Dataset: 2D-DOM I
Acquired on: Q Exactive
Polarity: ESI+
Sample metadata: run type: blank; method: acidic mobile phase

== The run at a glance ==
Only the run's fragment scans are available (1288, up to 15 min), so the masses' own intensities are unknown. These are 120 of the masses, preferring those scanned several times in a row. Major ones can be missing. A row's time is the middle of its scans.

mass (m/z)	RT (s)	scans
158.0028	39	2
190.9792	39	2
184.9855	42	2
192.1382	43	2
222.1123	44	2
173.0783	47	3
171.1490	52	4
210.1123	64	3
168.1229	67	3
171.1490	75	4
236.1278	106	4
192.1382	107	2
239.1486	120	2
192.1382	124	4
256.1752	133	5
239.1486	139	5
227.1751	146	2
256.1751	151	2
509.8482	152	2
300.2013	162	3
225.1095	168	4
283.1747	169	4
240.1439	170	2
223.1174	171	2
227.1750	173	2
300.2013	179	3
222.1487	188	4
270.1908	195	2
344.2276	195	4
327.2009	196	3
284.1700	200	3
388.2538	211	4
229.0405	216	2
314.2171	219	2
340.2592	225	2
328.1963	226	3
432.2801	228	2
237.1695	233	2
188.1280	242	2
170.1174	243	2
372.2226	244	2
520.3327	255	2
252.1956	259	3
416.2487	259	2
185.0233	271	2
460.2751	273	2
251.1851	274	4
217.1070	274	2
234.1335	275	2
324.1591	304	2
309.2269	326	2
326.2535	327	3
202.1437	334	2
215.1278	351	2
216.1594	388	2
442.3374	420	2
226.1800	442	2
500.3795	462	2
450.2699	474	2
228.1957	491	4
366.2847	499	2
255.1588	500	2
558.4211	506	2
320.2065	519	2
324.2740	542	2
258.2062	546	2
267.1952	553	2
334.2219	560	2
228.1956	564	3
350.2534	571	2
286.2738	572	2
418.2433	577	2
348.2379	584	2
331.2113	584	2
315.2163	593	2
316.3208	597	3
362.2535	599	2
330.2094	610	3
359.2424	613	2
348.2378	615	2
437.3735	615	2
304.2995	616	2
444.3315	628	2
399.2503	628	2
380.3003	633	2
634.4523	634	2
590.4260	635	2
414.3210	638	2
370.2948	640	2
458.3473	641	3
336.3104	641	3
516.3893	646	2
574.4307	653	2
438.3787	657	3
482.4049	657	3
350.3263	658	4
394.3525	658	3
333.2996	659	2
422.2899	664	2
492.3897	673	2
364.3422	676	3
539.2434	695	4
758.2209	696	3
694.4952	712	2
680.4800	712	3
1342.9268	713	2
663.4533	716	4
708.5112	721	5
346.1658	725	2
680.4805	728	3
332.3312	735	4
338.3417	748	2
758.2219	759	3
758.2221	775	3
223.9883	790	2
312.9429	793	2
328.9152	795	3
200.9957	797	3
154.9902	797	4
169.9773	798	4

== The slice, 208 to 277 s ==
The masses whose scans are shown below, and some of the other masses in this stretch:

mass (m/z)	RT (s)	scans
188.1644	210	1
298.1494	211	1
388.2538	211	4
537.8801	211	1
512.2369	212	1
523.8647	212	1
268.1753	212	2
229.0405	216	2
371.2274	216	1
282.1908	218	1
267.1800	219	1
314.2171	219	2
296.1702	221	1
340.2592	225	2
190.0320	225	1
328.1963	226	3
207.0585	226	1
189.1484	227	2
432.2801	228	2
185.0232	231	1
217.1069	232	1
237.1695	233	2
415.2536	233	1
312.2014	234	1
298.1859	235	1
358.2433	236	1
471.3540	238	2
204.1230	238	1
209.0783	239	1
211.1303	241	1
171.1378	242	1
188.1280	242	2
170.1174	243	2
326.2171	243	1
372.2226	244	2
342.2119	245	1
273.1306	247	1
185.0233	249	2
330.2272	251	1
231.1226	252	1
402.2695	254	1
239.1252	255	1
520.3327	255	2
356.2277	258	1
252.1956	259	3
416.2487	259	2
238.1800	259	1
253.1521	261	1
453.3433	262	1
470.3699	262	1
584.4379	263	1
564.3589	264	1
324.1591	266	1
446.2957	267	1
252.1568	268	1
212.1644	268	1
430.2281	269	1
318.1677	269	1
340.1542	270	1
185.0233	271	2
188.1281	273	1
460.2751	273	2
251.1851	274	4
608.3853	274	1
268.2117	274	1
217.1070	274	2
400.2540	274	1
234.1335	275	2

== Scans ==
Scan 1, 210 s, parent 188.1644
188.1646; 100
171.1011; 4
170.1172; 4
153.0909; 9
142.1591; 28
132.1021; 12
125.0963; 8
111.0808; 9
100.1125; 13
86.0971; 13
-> C10H22NO2+; most likely C10H21NO2 as [M+H]+. No structure assigned. Class: Carboxylic acids and derivatives.
Candidates for C10H21NO2 [M+H]+, with the chance of each:
- 2-(dibutylamino)acetic acid, CCCCN(CCCC)CC(=O)O 36%
- none of these 64%
Annotated peaks:
- 86.0971 C5H12N+
- 100.1125 C6H14N+ loss of C4H8O2
- 111.0808 C7H11O+
- 125.0963 C8H13O+
- 132.1021 C6H14NO2+ loss of C4H8
- 142.1591 C9H20N+ loss of CH2O2
- 188.1646 C10H22NO2+ precursor

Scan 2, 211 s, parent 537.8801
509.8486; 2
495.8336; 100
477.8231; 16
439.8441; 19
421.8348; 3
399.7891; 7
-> Reads as inorganic or metal-containing ion.

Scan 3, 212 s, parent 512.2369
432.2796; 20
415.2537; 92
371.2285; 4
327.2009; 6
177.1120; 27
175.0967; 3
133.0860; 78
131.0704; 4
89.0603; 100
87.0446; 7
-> [M+NH4]+ of C18H38O13S, probably O=S(=O)(O)OCCOCCOCCOCCOCCOCCOCCOCCOCCO. Class: Organic sulfuric acids and derivatives.
Candidates for C18H38O13S [M+NH4]+, with the chance of each:
- O=S(=O)(O)OCCOCCOCCOCCOCCOCCOCCOCCOCCO 72%
- none of these 28%
Annotated peaks:
- 87.0446 C4H7O2+
- 89.0603 C4H9O2+
- 131.0704 C6H11O3+
- 133.0860 C6H13O3+
- 177.1120 C8H17O4+
- 371.2285 C16H35O9+
- 415.2537 C18H39O10+ loss of H3NO3S

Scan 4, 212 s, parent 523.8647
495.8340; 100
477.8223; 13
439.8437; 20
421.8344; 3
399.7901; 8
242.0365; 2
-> Reads as inorganic or metal-containing ion.

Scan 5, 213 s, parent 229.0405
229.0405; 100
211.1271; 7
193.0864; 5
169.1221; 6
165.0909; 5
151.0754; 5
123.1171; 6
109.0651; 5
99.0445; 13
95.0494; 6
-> Formula: undetermined. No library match.

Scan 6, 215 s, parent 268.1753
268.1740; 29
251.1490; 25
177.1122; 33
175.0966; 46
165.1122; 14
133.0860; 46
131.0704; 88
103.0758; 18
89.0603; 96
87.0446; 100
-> C11H26NO6+; most likely C11H22O6 as [M+NH4]+. No structure assigned.
Candidates for C11H22O6 [M+NH4]+, with the chance of each:
- COCCOCCOCCOCCOCC=O 22%
- methyl 3-[2-[2-(2-methoxyethoxy)ethoxy]ethoxy]propanoate, COCCOCCOCCOCCC(=O)OC 14%
- none of these 64%
Annotated peaks:
- 87.0446 C4H7O2+
- 89.0603 C4H9O2+
- 103.0758 C5H11O2+
- 131.0704 C6H11O3+
- 133.0860 C6H13O3+
- 165.1122 C7H17O4+
- 175.0966 C8H15O4+
- 177.1122 C8H17O4+ loss of C3H9NO2
- 251.1490 C11H23O6+ loss of NH3
- 268.1740 C11H26NO6+ precursor

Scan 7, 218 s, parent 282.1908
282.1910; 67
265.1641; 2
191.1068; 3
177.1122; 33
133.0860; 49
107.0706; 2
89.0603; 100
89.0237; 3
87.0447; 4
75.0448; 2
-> [M+NH4]+ of C12H24O6, probably 18-Crown-6, C1COCCOCCOCCOCCOCCO1. Class: Organooxygen compounds.
Candidates for C12H24O6 [M+NH4]+, with the chance of each:
- 18-Crown-6, C1COCCOCCOCCOCCOCCO1 79%
- none of these 21%
Annotated peaks:
- 87.0447 C4H7O2+
- 89.0603 C4H9O2+
- 133.0860 C6H13O3+
- 177.1122 C8H17O4+
- 282.1910 C12H28NO6+ precursor

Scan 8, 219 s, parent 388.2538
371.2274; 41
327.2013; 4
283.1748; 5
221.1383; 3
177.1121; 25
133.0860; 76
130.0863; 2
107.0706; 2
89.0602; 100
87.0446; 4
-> C16H34O9, seen as [M+NH4]+; assigned to Octaethylene glycol, OCCOCCOCCOCCOCCOCCOCCOCCO. Class: Organooxygen compounds.
Candidates for C16H34O9 [M+NH4]+, with the chance of each:
- Octaethylene glycol, OCCOCCOCCOCCOCCOCCOCCOCCO 92%
- none of these 8%
Annotated peaks:
- 87.0446 C4H7O2+
- 89.0602 C4H9O2+
- 133.0860 C6H13O3+
- 177.1121 C8H17O4+
- 283.1748 C12H27O7+
- 327.2013 C14H31O8+ loss of C2H7NO
- 371.2274 C16H35O9+ loss of NH3

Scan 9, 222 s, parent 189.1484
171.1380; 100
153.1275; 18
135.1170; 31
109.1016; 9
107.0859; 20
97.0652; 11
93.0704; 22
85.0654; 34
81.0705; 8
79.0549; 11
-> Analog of gamma-Decalactone (CCCCCCC1CCC(=O)O1); mass difference +18.0106, +H2O. Ion formula C10H21O3+. The formula is firmer than the structure.
Annotated peaks:
- 79.0549 C6H7+
- 81.0705 C6H9+
- 85.0654 C5H9O+
- 93.0704 C7H9+
- 97.0652 C6H9O+
- 107.0859 C8H11+
- 109.1016 C8H13+
- 135.1170 C10H15+ loss of 3 H2O
- 153.1275 C10H17O+ loss of 2 H2O
- 171.1380 C10H19O2+ loss of H2O

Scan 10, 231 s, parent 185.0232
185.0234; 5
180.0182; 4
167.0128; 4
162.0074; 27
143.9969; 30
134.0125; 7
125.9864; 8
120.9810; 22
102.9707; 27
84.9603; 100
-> Probably not a sample metabolite as such: calcium adduct ion, CaC5H9N2O3+.

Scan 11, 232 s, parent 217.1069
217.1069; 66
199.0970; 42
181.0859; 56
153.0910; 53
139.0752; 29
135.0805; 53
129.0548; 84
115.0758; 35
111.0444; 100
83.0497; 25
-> Ion formula C10H17O5+; adduct and structure open.
Annotated peaks:
- 83.0497 C5H7O+
- 111.0444 C6H7O2+
- 115.0758 C6H11O2+
- 129.0548 C6H9O3+ loss of C4H8O2
- 135.0805 C9H11O+
- 139.0752 C8H11O2+ loss of C2H6O3
- 153.0910 C9H13O2+ loss of CH2O2 + H2O
- 181.0859 C10H13O3+ loss of 2 H2O
- 199.0970 C10H15O4+ loss of H2O
- 217.1069 C10H17O5+ precursor

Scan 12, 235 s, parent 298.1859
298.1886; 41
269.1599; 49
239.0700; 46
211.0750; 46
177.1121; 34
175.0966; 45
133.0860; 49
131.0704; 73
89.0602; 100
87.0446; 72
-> C12H28NO7+; most likely C12H24O7 as [M+NH4]+. No structure assigned.
Annotated peaks:
- 87.0446 C4H7O2+
- 89.0602 C4H9O2+
- 131.0704 C6H11O3+
- 133.0860 C6H13O3+
- 177.1121 C8H17O4+
- 269.1599 C11H25O7+ loss of CH3N
- 298.1886 C12H28NO7+ precursor

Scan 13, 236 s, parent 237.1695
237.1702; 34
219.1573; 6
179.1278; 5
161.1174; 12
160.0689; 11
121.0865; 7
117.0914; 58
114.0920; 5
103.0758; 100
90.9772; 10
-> C11H25O5+; most likely C11H24O5 as [M+H]+. No structure assigned. Class: Organooxygen compounds.
Candidates for C11H24O5 [M+H]+, with the chance of each:
- CC(O)COC(C)COC(C)COCCO 29%
- CC(CO)OCC(C)OCC(C)OCCO (in silico) 6%
- none of these 65%
Annotated peaks:
- 103.0758 C5H11O2+
- 117.0914 C6H13O2+
- 121.0865 C5H13O3+
- 161.1174 C8H17O3+ loss of C3H8O2
- 179.1278 C8H19O4+ loss of C3H6O
- 237.1702 C11H25O5+ precursor

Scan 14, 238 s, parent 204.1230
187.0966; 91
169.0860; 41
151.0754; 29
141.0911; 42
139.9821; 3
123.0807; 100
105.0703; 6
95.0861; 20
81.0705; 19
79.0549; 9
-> Ion formula C9H18NO4+; adduct and structure open.
Annotated peaks:
- 79.0549 C6H7+
- 81.0705 C6H9+
- 95.0861 C7H11+
- 105.0703 C8H9+
- 123.0807 C8H11O+
- 141.0911 C8H13O2+ loss of CH5NO2
- 151.0754 C9H11O2+ loss of 2 H2O + NH3
- 169.0860 C9H13O3+ loss of H2O + NH3
- 187.0966 C9H15O4+ loss of NH3

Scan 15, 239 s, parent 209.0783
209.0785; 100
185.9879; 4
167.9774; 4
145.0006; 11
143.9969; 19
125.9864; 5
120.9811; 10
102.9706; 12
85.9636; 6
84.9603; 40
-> Ion formula C9H14NaO4+; adduct and structure open. This ion alone may not settle the call.

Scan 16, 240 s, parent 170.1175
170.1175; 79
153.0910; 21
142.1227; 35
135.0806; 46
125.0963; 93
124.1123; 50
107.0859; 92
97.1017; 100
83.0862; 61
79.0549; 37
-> Ion formula C9H16NO2+; adduct and structure open.
Annotated peaks:
- 79.0549 C6H7+ loss of C3H9NO2
- 83.0862 C6H11+ loss of C3H5NO2
- 97.1017 C7H13+ loss of C2H3NO2
- 107.0859 C8H11+ loss of CH5NO2
- 124.1123 C8H14N+ loss of CH2O2
- 125.0963 C8H13O+ loss of CH3NO
- 135.0806 C9H11O+ loss of H2O + NH3
- 142.1227 C8H16NO+ loss of CO
- 153.0910 C9H13O2+ loss of NH3
- 170.1175 C9H16NO2+ precursor

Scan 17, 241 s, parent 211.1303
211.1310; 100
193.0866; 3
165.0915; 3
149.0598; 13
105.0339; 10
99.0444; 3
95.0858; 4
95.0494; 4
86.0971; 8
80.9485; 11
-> Small ions: 165.0915 C10H13O2+. Formula: undetermined. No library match.

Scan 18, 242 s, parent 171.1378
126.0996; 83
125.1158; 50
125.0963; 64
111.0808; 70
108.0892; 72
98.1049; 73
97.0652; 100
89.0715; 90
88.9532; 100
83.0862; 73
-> Ion formula C10H19O2+; adduct and structure open.

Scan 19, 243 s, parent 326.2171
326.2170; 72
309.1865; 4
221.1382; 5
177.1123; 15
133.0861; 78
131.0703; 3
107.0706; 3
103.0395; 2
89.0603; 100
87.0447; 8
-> C14H32NO7+; most likely C14H28O7 as [M+NH4]+. No structure assigned.
Candidates, with the chance of each:
- 21-Crown-7, C1COCCOCCOCCOCCOCCOCCO1 as [M+NH4]+ 45%
- C=COCCOCCOCCOCCOCCOCCO as [M+NH4]+ 12%
- 2-methyl-1,3,6,9,12,15,18-heptaoxacycloicosane, CC1OCCOCCOCCOCCOCCOCCO1 as [M+NH4]+ 7%
- NCCOCCOCCOCCOCCOCCOCCO as [M+H]+ 3%
- none of these 33%
Annotated peaks:
- 87.0447 C4H7O2+
- 89.0603 C4H9O2+
- 133.0861 C6H13O3+
- 177.1123 C8H17O4+
- 221.1382 C10H21O5+
- 326.2170 C14H32NO7+ precursor

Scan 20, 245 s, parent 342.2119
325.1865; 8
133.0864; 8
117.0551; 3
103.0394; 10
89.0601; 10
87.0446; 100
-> C14H32NO8+; most likely C14H28O8 as [M+NH4]+. No structure assigned.
Candidates for C14H28O8 [M+NH4]+, with the chance of each:
- COCCOCCOCCOCCOCCOCC(=O)OC 19%
- formylmethyl hexaethylene glycol, O=CCOCCOCCOCCOCCOCCOCCO 4%
- COC(=O)CCOCCOCCOCCOCCOCCO 4%
- none of these 73%
Annotated peaks:
- 87.0446 C4H7O2+
- 89.0601 C4H9O2+
- 103.0394 C4H7O3+
- 133.0864 C6H13O3+
- 325.1865 C14H29O8+ loss of NH3

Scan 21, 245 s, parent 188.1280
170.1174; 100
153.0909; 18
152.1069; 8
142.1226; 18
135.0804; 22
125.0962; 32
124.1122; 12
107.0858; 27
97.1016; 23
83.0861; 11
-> [M+H]+ of C9H17NO3; best candidate, uncertain: 9-amino-9-oxononanoic acid, NC(=O)CCCCCCCC(=O)O. Class: Fatty Acyls.
Candidates for C9H17NO3 [M+H]+, with the chance of each:
- 9-amino-9-oxononanoic acid, NC(=O)CCCCCCCC(=O)O 53%
- 8-amino-7-oxononanoic acid, CC(N)C(=O)CCCCCC(=O)O 7%
- 8-amino-2-methyl-8-oxooctanoic acid, CC(CCCCCC(N)=O)C(=O)O 5%
- none of these 35%
Annotated peaks:
- 83.0861 C6H11+
- 97.1016 C7H13+ loss of C2H5NO3
- 107.0858 C8H11+
- 124.1122 C8H14N+ loss of CH2O2 + H2O
- 125.0962 C8H13O+ loss of CH5NO2
- 135.0804 C9H11O+ loss of 2 H2O + NH3
- 142.1226 C8H16NO+ loss of CH2O2
- 152.1069 C9H14NO+ loss of 2 H2O
- 153.0909 C9H13O2+ loss of H2O + NH3
- 170.1174 C9H16NO2+ loss of H2O

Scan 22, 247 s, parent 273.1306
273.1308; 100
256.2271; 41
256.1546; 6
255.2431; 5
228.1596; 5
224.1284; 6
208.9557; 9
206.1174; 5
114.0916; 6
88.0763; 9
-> Small ions: 114.0916 C6H12NO+. Formula: undetermined. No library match.

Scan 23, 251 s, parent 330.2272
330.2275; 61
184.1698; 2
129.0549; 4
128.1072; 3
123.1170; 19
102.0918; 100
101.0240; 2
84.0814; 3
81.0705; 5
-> C17H32NO5+; most likely C17H31NO5 as [M+H]+. No structure assigned. Class: Fatty Acyls.
Candidates for C17H31NO5 [M+H]+, with the chance of each:
- CCOC(=O)CCC(=O)OC1CC(C)(C)N(CCO)C(C)(C)C1 (in silico) 20%
- CCOC(=O)CCC(=O)OC(C)N1C(C)(C)CC(O)CC1(C)C 3%
- none of these 77%
Annotated peaks:
- 81.0705 C6H9+
- 102.0918 C5H12NO+
- 123.1170 C9H15+
- 330.2275 C17H32NO5+ precursor

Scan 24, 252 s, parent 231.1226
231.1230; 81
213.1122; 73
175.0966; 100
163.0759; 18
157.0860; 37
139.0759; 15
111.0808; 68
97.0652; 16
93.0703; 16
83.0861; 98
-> Ion formula C11H19O5+; adduct and structure open.
Candidates for C11H18O5 [M+H]+, with the chance of each:
- 8-(oxiran-2-ylmethoxy)-8-oxooctanoic acid, O=C(O)CCCCCCC(=O)OCC1CO1 24%
- O=C1CCCCCCC(=O)OC(CO)CO1 (in silico) 3%
- none of these 73%
Annotated peaks:
- 83.0861 C6H11+
- 93.0703 C7H9+
- 97.0652 C6H9O+
- 111.0808 C7H11O+
- 139.0759 C8H11O2+ loss of C3H8O3
- 157.0860 C8H13O3+ loss of C3H6O2
- 163.0759 C10H11O2+
- 175.0966 C8H15O4+ loss of C3H4O
- 213.1122 C11H17O4+ loss of H2O
- 231.1230 C11H19O5+ precursor

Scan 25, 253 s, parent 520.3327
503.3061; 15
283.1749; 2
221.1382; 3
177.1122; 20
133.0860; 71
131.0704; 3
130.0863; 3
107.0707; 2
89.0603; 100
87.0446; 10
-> Putatively undecaethylene glycol (C22H46O12, [M+NH4]+): C(CO)OCCOCCOCCOCCOCCOCCOCCOCCOCCOCCO Regioisomers cannot be ruled out by MS2. Belongs to Organooxygen compounds.
Annotated peaks:
- 87.0446 C4H7O2+
- 89.0603 C4H9O2+
- 131.0704 C6H11O3+
- 133.0860 C6H13O3+
- 177.1122 C8H17O4+
- 221.1382 C10H21O5+
- 503.3061 C22H47O12+ loss of NH3

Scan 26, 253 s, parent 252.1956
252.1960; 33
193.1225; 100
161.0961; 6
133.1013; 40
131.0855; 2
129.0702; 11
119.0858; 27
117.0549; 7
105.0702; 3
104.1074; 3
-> Ion formula C15H26NO2+; adduct and structure open.
Annotated peaks:
- 119.0858 C9H11+
- 129.0702 C10H9+
- 133.1013 C10H13+
- 193.1225 C12H17O2+ loss of C3H9N
- 252.1960 C15H26NO2+ precursor

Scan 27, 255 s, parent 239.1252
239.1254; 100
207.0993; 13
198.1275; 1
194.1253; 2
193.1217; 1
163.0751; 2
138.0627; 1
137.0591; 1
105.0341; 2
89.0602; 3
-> Ion formula C11H20NaO4+; adduct and structure open.
Annotated peaks:
- 89.0602 C4H9O2+
- 105.0341 C7H5O+
- 137.0591 C8H9O2+
- 207.0993 C10H16NaO3+ loss of CH4O
- 239.1254 C11H20NaO4+ precursor

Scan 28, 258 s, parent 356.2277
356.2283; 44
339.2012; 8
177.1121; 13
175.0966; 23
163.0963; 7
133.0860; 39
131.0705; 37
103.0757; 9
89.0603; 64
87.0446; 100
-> C15H34NO8+; most likely C15H30O8 as [M+NH4]+. No structure assigned.
Candidates for C15H30O8 [M+NH4]+, with the chance of each:
- COCCOCCOCCOCCOCCOCCC(=O)OC 40%
- COCCOCCOCCOCCOCCOCCOCC=O 4%
- none of these 56%
Annotated peaks:
- 87.0446 C4H7O2+
- 89.0603 C4H9O2+
- 103.0757 C5H11O2+
- 131.0705 C6H11O3+
- 133.0860 C6H13O3+
- 163.0963 C7H15O4+
- 175.0966 C8H15O4+
- 177.1121 C8H17O4+
- 339.2012 C15H31O8+ loss of NH3
- 356.2283 C15H34NO8+ precursor

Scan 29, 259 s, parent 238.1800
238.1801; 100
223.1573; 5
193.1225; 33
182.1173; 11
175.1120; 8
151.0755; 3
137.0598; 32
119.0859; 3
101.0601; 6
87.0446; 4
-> C14H24NO2+; most likely C14H23NO2 as [M+H]+. No structure assigned.
Annotated peaks:
- 87.0446 C4H7O2+
- 101.0601 C5H9O2+
- 119.0859 C9H11+
- 137.0598 C8H9O2+
- 151.0755 C9H11O2+ loss of C5H13N
- 175.1120 C12H15O+
- 182.1173 C10H16NO2+ loss of C4H8
- 193.1225 C12H17O2+ loss of C2H7N
- 223.1573 C13H21NO2+•
- 238.1801 C14H24NO2+ precursor

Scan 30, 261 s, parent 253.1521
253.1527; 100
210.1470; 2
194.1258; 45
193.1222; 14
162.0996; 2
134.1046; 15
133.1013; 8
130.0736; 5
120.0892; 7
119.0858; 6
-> Formula: undetermined. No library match.

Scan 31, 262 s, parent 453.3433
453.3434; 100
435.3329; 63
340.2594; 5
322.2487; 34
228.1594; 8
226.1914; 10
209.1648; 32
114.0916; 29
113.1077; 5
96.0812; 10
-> Ion formula C24H45N4O4+; adduct and structure open. Class: Lactams.
Annotated peaks:
- 96.0812 C6H10N+
- 113.1077 C6H13N2+
- 114.0916 C6H12NO+
- 209.1648 C12H21N2O+
- 226.1914 C12H24N3O+
- 228.1594 C12H22NO3+
- 322.2487 C18H32N3O2+
- 340.2594 C18H34N3O3+
- 435.3329 C24H43N4O3+ loss of H2O
- 453.3434 C24H45N4O4+ precursor

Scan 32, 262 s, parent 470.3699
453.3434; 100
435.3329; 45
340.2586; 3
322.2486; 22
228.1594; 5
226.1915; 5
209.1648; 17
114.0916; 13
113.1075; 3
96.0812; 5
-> [M+NH4]+ of C24H44N4O4; best candidate, uncertain: O=C1CCCCCNC(=O)CCCCCNC(=O)CCCCCNC(=O)CCCCCN1. Class: Lactams.
Candidates for C24H44N4O4 [M+NH4]+, with the chance of each:
- O=C1CCCCCNC(=O)CCCCCNC(=O)CCCCCNC(=O)CCCCCN1 63%
- none of these 37%
Annotated peaks:
- 96.0812 C6H10N+
- 114.0916 C6H12NO+
- 209.1648 C12H21N2O+
- 226.1915 C12H24N3O+
- 228.1594 C12H22NO3+
- 322.2486 C18H32N3O2+
- 435.3329 C24H43N4O3+ loss of H2O + NH3
- 453.3434 C24H45N4O4+ loss of NH3

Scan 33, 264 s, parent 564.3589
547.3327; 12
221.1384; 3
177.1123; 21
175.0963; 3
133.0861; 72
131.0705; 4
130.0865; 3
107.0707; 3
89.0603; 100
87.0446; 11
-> [M+NH4]+ of dodecaethylene glycol (C24H50O13); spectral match. OCCOCCOCCOCCOCCOCCOCCOCCOCCOCCOCCOCCO Stereochemistry is not determined. Class: Organic oxygen compounds / Organooxygen compounds.
Annotated peaks:
- 87.0446 C4H7O2+
- 89.0603 C4H9O2+
- 131.0705 C6H11O3+
- 133.0861 C6H13O3+
- 175.0963 C8H15O4+
- 177.1123 C8H17O4+
- 221.1384 C10H21O5+
- 547.3327 C24H51O13+ loss of NH3

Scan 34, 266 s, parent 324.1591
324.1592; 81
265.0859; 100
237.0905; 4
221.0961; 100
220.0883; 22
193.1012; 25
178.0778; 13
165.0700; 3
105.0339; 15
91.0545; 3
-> Ion formula C20H22NO3+; adduct and structure open.
Annotated peaks:
- 105.0339 C7H5O+
- 178.0778 C14H10+•
- 193.1012 C15H13+
- 220.0883 C16H12O+•
- 221.0961 C16H13O+
- 265.0859 C17H13O3+ loss of C3H9N
- 324.1592 C20H22NO3+ precursor

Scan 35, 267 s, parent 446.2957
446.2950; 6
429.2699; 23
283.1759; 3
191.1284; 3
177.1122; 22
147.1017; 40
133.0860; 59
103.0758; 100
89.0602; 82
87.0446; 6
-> C19H44NO10+; most likely C19H40O10 as [M+NH4]+. No structure assigned. Class: Organooxygen compounds.
Candidates for C19H40O10 [M+NH4]+, with the chance of each:
- nonaethylene glycol monomethyl ether, COCCOCCOCCOCCOCCOCCOCCOCCOCCO 50%
- none of these 50%
Annotated peaks:
- 87.0446 C4H7O2+
- 89.0602 C4H9O2+
- 103.0758 C5H11O2+
- 133.0860 C6H13O3+
- 147.1017 C7H15O3+
- 177.1122 C8H17O4+
- 429.2699 C19H41O10+ loss of NH3
- 446.2950 C19H44NO10+ precursor

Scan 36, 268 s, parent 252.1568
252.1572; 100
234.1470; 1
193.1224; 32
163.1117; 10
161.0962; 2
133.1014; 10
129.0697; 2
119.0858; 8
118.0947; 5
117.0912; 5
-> Small ions: 117.0912 C6H13O2+. Ranked ion formulas (unconfirmed): C12H23NNaO3+, score 0.20. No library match.

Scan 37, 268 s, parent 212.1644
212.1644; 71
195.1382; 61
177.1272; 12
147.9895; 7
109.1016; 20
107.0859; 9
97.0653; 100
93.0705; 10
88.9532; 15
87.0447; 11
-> Ion formula C12H22NO2+; adduct and structure open.
Annotated peaks:
- 87.0447 C4H7O2+
- 93.0705 C7H9+
- 97.0653 C6H9O+
- 107.0859 C8H11+
- 109.1016 C8H13+
- 177.1272 C12H17O+ loss of H2O + NH3
- 195.1382 C12H19O2+ loss of NH3
- 212.1644 C12H22NO2+ precursor

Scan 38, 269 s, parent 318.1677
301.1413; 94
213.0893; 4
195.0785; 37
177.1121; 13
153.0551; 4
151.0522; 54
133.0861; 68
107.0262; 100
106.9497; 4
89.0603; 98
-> [M+NH4]+ of C12H25ClO6; best candidate, uncertain: OCCOCCOCCOCCOCCOCCCl.
Candidates for C12H25ClO6 [M+NH4]+, with the chance of each:
- OCCOCCOCCOCCOCCOCCCl 54%
- none of these 46%
Annotated peaks:
- 89.0603 C4H9O2+
- 107.0262 C4H8ClO+
- 133.0861 C6H13O3+
- 151.0522 C6H12ClO2+
- 301.1413 C12H26ClO6+ loss of NH3

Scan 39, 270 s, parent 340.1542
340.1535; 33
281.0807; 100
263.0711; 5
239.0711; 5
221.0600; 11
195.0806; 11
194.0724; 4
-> Ion formula C20H22NO4+; adduct and structure open.
Annotated peaks:
- 195.0806 C14H11O+
- 221.0600 C15H9O2+
- 239.0711 C15H11O3+
- 263.0711 C17H11O3+
- 281.0807 C17H13O4+ loss of C3H9N
- 340.1535 C20H22NO4+ precursor

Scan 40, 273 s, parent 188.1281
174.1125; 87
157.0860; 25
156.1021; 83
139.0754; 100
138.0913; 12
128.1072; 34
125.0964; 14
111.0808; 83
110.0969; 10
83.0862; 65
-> C9H18NO3+; most likely C9H17NO3 as [M+H]+. No structure assigned. Class: Fatty Acyls.
Candidates for C9H17NO3 [M+H]+, with the chance of each:
- methyl 8-amino-8-oxooctanoate, COC(=O)CCCCCCC(N)=O 35%
- 9-amino-9-oxononanoic acid, NC(=O)CCCCCCCC(=O)O 4%
- none of these 61%
Annotated peaks:
- 83.0862 C6H11+
- 110.0969 C7H12N+ loss of C2H6O3
- 111.0808 C7H11O+ loss of C2H7NO2
- 125.0964 C8H13O+ loss of CH5NO2
- 128.1072 C7H14NO+ loss of C2H4O2
- 138.0913 C8H12NO+
- 139.0754 C8H11O2+
- 156.1021 C8H14NO2+ loss of CH4O
- 157.0860 C8H13O3+ loss of CH5N
- 174.1125 C8H16NO3+ loss of CH2

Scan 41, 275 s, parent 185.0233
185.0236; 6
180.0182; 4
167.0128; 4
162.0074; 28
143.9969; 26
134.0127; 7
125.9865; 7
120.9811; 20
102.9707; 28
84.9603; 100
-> Probably not a sample metabolite as such: calcium adduct ion, CaC5H9N2O3+.

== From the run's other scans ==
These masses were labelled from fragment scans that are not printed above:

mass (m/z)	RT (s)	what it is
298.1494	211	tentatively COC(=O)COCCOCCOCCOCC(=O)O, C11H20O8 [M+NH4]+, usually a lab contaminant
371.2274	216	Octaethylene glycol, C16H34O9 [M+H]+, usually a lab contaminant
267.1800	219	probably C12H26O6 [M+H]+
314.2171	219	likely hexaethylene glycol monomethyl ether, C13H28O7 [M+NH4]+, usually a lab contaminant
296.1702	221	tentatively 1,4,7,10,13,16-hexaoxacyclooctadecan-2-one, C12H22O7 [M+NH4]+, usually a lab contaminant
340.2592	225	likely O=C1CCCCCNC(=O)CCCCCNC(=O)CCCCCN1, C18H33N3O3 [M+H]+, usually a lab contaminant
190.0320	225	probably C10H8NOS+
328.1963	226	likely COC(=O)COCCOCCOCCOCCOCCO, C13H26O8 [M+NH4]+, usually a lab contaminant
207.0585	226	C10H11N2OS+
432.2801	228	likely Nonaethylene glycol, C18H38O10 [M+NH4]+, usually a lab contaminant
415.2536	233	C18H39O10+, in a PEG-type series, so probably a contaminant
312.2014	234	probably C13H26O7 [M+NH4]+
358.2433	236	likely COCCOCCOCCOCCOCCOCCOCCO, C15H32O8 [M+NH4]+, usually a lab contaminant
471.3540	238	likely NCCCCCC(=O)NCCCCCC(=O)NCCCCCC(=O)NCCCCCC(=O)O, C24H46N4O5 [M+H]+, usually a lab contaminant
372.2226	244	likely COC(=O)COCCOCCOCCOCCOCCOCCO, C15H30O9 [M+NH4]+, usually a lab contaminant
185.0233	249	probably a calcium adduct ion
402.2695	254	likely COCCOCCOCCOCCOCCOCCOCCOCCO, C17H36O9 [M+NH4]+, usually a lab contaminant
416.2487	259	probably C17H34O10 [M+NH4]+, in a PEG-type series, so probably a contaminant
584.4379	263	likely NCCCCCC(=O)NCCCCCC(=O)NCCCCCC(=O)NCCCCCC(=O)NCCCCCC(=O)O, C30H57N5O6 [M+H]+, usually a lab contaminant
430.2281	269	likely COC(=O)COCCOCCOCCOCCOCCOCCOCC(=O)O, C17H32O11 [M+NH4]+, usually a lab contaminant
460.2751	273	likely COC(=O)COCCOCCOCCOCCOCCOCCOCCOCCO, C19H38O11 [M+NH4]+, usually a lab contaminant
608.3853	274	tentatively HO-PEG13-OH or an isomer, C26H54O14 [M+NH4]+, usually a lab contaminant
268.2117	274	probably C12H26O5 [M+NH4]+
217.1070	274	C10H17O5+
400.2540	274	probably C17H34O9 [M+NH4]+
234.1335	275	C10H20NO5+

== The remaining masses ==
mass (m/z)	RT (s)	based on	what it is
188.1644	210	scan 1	probably C10H21NO2 [M+H]+
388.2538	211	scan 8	Octaethylene glycol, C16H34O9 [M+NH4]+, usually a lab contaminant
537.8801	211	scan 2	probably an inorganic or metal-containing ion
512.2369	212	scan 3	likely O=S(=O)(O)OCCOCCOCCOCCOCCOCCOCCOCCOCCO, C18H38O13S [M+NH4]+, usually a lab contaminant
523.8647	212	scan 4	probably an inorganic or metal-containing ion
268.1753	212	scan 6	probably C11H22O6 [M+NH4]+
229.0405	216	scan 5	no label
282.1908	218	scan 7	likely 18-Crown-6, C12H24O6 [M+NH4]+, usually a lab contaminant
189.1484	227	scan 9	C10H21O3+
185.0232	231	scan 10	probably a calcium adduct ion
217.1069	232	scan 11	C10H17O5+
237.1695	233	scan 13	probably C11H24O5 [M+H]+
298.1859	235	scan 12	probably C12H24O7 [M+NH4]+
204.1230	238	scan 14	C9H18NO4+
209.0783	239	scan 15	probably C9H14NaO4+
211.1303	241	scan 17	no label
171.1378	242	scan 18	probably C10H19O2+
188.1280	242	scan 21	tentatively 9-amino-9-oxononanoic acid, C9H17NO3 [M+H]+
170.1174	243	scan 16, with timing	probably [M+H-H2O]+ of the molecule that gives 188.1280 (tentatively 9-amino-9-oxononanoic acid)
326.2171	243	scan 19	probably C14H28O7 [M+NH4]+
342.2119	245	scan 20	probably C14H28O8 [M+NH4]+
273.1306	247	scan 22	no label
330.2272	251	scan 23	probably C17H31NO5 [M+H]+
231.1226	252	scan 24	C11H19O5+
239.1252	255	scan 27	C11H20NaO4+
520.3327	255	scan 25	putatively undecaethylene glycol, C22H46O12 [M+NH4]+, usually a lab contaminant
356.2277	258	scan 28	probably C15H30O8 [M+NH4]+
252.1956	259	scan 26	C15H26NO2+
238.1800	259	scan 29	probably C14H23NO2 [M+H]+
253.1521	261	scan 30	no label
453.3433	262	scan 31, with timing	probably [M+H]+ of the molecule that gives 470.3699 (tentatively O=C1CCCCCNC(=O)CCCCCNC(=O)CCCCCNC(=O)CCCCCN1), usually a lab contaminant
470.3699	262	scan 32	tentatively O=C1CCCCCNC(=O)CCCCCNC(=O)CCCCCNC(=O)CCCCCN1, C24H44N4O4 [M+NH4]+, usually a lab contaminant
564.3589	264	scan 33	putatively dodecaethylene glycol, C24H50O13 [M+NH4]+, usually a lab contaminant
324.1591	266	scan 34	C20H22NO3+
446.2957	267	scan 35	probably C19H40O10 [M+NH4]+, in a PEG-type series, so probably a contaminant
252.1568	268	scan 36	no label
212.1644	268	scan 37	C12H22NO2+
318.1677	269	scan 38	tentatively OCCOCCOCCOCCOCCOCCCl, C12H25ClO6 [M+NH4]+, usually a lab contaminant
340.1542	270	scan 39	C20H22NO4+
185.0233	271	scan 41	probably a calcium adduct ion
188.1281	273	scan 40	probably C9H17NO3 [M+H]+
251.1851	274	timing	probably [M+H]+ of the molecule that gives 268.2117 (C12H26O5)

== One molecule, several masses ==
- At 242 s, 2 masses probably come from one molecule, tentatively 9-amino-9-oxononanoic acid (C9H17NO3): 188.1280 [M+H]+ and 170.1174 [M+H-H2O]+.
- At 262 s, 2 masses probably come from one molecule, tentatively O=C1CCCCCNC(=O)CCCCCNC(=O)CCCCCNC(=O)CCCCCN1 (C24H44N4O4), usually a lab contaminant: 470.3699 [M+NH4]+ and 453.3433 [M+H]+.
- At 274 s, 2 masses probably come from one molecule, C12H26O5: 268.2117 [M+NH4]+ and 251.1851 [M+H]+.